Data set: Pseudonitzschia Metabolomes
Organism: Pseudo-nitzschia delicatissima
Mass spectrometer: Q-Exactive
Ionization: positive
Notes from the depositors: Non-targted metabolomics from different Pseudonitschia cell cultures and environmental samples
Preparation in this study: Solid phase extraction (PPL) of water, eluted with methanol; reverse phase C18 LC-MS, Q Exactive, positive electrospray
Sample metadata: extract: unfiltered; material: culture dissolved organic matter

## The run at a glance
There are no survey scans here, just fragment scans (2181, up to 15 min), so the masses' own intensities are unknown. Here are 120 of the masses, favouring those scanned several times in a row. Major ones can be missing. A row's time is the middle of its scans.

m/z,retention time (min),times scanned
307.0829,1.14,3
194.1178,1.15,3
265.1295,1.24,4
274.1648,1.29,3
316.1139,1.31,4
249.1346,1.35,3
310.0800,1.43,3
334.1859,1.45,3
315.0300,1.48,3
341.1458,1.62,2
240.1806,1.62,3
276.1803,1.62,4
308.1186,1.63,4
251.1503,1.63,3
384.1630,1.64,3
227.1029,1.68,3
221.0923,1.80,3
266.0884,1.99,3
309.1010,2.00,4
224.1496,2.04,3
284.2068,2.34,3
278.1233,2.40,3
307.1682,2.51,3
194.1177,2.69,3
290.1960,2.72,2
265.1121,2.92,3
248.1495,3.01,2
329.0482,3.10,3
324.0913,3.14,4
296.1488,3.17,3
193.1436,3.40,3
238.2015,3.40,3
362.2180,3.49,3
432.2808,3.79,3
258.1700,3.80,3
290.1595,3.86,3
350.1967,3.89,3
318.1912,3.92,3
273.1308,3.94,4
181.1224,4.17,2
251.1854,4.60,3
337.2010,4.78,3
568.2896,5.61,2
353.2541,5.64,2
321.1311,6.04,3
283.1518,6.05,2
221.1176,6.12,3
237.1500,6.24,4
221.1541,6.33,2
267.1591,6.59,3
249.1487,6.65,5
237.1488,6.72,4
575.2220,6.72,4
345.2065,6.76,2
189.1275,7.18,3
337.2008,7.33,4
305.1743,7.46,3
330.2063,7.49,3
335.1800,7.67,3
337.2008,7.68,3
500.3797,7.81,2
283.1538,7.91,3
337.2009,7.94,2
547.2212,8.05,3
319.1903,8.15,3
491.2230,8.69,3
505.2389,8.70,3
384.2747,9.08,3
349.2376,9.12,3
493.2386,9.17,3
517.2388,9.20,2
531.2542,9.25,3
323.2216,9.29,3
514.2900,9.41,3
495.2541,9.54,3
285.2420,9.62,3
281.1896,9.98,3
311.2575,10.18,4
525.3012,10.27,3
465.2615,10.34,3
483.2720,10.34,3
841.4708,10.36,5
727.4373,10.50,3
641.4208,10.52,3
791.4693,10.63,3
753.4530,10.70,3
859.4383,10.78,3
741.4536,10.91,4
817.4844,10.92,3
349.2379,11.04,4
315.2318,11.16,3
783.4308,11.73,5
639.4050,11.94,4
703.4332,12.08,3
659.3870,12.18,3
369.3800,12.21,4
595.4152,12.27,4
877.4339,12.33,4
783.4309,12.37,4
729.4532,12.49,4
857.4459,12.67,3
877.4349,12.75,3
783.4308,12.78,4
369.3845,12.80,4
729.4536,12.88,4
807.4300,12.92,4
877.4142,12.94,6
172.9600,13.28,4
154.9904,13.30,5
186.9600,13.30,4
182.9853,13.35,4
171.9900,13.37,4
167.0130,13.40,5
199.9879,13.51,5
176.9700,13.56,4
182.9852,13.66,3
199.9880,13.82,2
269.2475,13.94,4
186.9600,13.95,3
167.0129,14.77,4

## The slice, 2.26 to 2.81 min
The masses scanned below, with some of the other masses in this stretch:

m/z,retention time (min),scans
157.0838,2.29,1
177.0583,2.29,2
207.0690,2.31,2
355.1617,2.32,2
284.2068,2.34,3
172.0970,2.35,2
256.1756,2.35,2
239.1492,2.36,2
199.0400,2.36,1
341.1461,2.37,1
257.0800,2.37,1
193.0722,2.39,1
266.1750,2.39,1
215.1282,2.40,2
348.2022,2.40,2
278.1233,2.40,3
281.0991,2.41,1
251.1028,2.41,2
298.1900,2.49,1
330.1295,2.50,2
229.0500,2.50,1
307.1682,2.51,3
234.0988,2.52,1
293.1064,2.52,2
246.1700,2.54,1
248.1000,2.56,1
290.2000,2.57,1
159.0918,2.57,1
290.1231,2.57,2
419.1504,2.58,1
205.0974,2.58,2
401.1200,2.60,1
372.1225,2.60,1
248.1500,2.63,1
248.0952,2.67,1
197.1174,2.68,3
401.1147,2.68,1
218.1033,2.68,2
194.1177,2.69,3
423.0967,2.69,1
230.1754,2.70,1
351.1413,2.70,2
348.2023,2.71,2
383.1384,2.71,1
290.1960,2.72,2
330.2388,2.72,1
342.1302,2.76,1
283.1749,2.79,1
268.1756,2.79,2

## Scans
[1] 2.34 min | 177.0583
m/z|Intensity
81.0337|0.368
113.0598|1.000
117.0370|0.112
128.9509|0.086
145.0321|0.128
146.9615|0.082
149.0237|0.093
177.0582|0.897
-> Mass differences fit CH4O to 145.0321, C2H4O2 to 117.0370. Low-mass fragments fit 113.0598 C6H9O2+. Formula candidates: C7H13O3S+, score 0.54. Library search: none.

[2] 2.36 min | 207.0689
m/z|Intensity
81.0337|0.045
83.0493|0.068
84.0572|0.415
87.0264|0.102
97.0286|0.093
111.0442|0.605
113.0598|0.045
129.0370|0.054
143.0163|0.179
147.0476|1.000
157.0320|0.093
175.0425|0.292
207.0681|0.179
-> Mass differences fit CH4O to 175.0425, C2H4O2 to 147.0476. Ion C8H15O4S+, likely [M+H]+ of C8H14O4S; structure open.

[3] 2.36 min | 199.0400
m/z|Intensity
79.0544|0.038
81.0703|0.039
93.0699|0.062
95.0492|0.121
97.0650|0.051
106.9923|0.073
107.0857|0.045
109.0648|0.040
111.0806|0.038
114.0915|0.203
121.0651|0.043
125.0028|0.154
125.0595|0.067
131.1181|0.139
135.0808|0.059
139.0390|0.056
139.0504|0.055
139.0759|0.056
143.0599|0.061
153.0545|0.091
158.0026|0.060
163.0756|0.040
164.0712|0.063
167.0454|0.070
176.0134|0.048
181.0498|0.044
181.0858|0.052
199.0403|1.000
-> Low-mass fragments fit 139.0504 C6H7N2O2+, 125.0595 C7H9O2+, 121.0651 C8H9O+. No formula scored well. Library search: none.

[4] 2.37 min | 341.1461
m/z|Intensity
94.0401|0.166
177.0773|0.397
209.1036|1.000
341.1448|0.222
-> Mass differences fit C5H8O4 to 209.1036. Low-mass fragments fit 94.0401 C4H4N3+. Formula candidates: C14H21N4O6+, score 0.55. Top candidate: [M+H]+ of C14H20N4O6. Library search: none.

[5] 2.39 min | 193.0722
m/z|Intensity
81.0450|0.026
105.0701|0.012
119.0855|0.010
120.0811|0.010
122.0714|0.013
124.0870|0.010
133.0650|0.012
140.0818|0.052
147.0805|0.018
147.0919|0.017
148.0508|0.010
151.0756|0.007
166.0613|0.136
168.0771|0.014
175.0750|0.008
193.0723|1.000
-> The ion is C8H9N4O2+.
Candidates for C8H8N4O2 [M+H]+, with the chance of each: 6,7-dimethyl-1H-pteridine-2,4-dione, Cc1nc2[nH]c(=O)[nH]c(=O)c2nc1C 0.23 | 7,8-dimethylpteridine-2,4-dione, Cc1cnc2c(=O)[nH]c(=O)nc-2n1C 0.16 | 1,6-dimethylpteridine-2,4-dione, Cc1cnc2c(n1)c(=O)[nH]c(=O)n2C 0.03 | Cc1cn(C)c2nc(=O)[nH]c(=O)c-2n1 (in silico) 0.03 | not listed 0.55

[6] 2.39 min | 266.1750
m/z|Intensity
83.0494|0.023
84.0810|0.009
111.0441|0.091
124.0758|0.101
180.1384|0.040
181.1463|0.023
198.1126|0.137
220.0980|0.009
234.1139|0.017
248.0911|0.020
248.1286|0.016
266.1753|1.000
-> Best ion formula, uncertain: C15H24NO3+.

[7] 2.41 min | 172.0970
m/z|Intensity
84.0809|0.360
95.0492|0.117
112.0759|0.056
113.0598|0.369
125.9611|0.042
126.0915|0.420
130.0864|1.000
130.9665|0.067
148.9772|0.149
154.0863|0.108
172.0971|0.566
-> Ion C8H14NO3+, likely [M+H]+ of C8H13NO3; structure open.

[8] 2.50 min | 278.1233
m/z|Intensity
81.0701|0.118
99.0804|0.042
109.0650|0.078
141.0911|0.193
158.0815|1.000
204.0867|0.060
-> Ion C11H20NO7+, likely [M+H]+ of C11H19NO7; structure open. Class: Carboxylic acids and derivatives.

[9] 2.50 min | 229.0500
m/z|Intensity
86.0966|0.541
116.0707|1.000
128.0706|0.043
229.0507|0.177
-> No formula scored well. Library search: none.

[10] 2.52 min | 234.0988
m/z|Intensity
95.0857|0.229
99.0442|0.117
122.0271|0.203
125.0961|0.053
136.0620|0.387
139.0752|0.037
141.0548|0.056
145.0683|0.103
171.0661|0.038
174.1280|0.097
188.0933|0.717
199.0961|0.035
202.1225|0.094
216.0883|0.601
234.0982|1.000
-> Ion C10H12N5O2+, likely [M+H]+ of C10H11N5O2; structure open.
Candidates for C10H11N5O2 [M+H]+, with the chance of each: 2-methyl-4-(7H-purin-6-ylamino)but-2-enoic acid, CC(=CCNc1ncnc2nc[nH]c12)C(=O)O (in silico) 0.13 | not listed 0.87

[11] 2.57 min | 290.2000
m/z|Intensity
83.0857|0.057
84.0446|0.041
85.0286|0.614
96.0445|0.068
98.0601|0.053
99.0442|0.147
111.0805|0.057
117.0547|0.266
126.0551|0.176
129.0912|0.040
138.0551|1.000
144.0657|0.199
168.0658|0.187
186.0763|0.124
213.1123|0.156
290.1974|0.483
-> Low-mass fragments fit 111.0805 C7H11O+, 98.0601 C5H8NO+, 85.0286 C4H5O2+, 83.0857 C6H11+. No formula scored well. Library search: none.

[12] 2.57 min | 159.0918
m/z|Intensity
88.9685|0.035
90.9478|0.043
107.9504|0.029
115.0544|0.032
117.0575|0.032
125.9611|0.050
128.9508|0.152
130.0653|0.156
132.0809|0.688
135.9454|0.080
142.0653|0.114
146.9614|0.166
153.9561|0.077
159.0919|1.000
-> The ion is C10H11N2+.

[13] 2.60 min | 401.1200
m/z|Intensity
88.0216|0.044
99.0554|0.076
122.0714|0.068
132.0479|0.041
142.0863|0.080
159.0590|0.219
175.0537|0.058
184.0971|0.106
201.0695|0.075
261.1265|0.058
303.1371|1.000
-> Low-mass fragments fit 142.0863 C7H12NO2+, 122.0714 C6H8N3+, 99.0554 C4H7N2O+. Formula candidates: C17H25N2O5S2+, score 0.23. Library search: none.

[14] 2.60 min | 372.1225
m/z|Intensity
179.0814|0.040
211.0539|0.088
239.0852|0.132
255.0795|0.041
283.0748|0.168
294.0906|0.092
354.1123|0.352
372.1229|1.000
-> Mass differences fit H2O to 354.1123. Ion C15H22N3O6S+, likely [M+H]+ of C15H21N3O6S; structure open.

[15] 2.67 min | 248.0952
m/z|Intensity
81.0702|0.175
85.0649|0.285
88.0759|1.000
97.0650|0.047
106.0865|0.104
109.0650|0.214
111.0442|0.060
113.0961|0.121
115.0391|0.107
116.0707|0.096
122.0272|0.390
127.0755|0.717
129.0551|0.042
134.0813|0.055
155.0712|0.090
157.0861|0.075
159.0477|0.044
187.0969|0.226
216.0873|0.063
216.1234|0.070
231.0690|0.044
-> Ion C10H18NO4S+, likely [M+H]+ of C10H17NO4S; structure open. Class: Carboxylic acids and derivatives.

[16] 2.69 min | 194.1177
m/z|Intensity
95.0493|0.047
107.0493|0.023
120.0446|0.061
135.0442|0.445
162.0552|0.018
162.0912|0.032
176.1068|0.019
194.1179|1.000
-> Ion C11H16NO2+, likely [M+H]+ of C11H15NO2; structure open.

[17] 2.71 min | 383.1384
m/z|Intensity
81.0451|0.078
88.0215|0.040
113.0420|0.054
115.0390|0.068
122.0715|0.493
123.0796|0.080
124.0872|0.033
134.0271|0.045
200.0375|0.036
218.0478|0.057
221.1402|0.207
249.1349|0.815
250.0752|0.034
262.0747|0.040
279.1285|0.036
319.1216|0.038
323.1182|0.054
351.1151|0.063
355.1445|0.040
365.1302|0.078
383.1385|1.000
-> Low-mass fragments fit 122.0715 C6H8N3+, 115.0390 C5H7O3+, 81.0451 C4H5N2+. Formula candidates: C16H23N4O5S+, score 0.59. Top candidate: [M+H]+ of C16H22N4O5S. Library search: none.

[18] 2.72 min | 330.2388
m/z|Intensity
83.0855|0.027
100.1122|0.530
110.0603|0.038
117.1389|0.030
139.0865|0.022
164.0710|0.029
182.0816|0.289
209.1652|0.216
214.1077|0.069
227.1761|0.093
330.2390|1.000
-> Ion C16H32N3O4+, likely [M+H]+ of C16H31N3O4; structure open. Class: Carboxylic acids and derivatives.

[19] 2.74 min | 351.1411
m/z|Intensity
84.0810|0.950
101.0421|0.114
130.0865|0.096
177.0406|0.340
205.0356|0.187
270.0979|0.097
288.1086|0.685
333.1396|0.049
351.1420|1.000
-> Ion C14H27N2O4S2+, likely [M+H]+ of C14H26N2O4S2; structure open.

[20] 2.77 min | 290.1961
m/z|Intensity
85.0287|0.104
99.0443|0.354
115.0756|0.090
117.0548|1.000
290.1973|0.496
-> Best ion formula, uncertain: C14H28NO5+.

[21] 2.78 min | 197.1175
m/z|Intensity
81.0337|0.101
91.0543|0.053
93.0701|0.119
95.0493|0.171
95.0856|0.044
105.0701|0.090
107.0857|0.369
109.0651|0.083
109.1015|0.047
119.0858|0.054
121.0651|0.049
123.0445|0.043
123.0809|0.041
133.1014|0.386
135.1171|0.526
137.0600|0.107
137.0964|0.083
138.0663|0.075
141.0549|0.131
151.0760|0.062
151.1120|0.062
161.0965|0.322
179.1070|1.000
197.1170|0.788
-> Loliolide, C11H16O3, [M+H]+, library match (level 2). SMILES CC1(C)CC(O)CC2(C)OC(=O)C=C12 Regioisomers cannot be ruled out by MS2. Compound class: Benzofurans.

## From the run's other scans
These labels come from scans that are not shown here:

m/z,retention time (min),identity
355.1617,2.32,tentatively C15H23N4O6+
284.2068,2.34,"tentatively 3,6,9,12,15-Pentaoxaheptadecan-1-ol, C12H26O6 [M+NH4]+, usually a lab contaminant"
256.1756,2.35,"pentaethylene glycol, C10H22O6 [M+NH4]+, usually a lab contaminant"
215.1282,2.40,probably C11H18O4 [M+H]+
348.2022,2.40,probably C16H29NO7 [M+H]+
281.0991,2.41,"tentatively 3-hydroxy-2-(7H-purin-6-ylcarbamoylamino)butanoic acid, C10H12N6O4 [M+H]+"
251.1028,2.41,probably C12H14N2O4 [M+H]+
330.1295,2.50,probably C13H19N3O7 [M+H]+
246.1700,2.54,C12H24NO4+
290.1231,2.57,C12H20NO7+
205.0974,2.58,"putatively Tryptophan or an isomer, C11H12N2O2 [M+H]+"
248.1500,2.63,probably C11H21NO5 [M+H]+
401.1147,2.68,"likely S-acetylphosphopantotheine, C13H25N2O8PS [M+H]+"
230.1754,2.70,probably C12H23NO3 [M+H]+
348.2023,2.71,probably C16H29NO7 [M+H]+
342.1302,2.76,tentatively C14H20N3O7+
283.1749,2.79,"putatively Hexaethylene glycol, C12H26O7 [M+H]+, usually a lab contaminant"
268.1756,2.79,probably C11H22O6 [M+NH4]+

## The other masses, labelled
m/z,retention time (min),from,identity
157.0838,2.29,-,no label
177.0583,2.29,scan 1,no label
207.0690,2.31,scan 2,probably C8H14O4S [M+H]+
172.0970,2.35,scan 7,probably C8H13NO3 [M+H]+
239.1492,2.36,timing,"probably [M+H]+ of the molecule that gives 256.1756 (pentaethylene glycol), usually a lab contaminant"
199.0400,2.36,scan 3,no label
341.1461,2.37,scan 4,no label
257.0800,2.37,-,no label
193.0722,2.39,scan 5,C8H9N4O2+
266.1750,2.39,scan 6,tentatively C15H24NO3+
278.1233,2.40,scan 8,probably C11H19NO7 [M+H]+
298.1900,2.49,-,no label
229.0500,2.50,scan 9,no label
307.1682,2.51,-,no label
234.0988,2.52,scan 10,probably C10H11N5O2 [M+H]+
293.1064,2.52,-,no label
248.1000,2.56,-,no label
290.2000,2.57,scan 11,no label
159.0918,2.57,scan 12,C10H11N2+
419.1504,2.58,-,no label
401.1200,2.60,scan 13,no label
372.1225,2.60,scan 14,probably C15H21N3O6S [M+H]+
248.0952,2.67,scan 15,probably C10H17NO4S [M+H]+
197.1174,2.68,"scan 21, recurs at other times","putatively Loliolide, C11H16O3 [M+H]+ (perhaps background, or a peak's tail)"
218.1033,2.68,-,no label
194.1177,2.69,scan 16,probably C11H15NO2 [M+H]+
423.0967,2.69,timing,probably [M+Na]+ of the molecule that gives 401.1147 (likely S-acetylphosphopantotheine)
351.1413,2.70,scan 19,probably C14H26N2O4S2 [M+H]+
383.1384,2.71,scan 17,no label
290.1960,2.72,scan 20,tentatively C14H28NO5+
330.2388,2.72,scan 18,probably C16H31N3O4 [M+H]+

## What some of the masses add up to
- At 2.35 min, 2 masses probably come from one molecule, pentaethylene glycol (C10H22O6), usually a lab contaminant: 256.1756 [M+NH4]+ and 239.1492 [M+H]+.
- At 2.68 min, 2 masses probably come from one molecule, likely S-acetylphosphopantotheine (C13H25N2O8PS): 401.1147 [M+H]+ and 423.0967 [M+Na]+.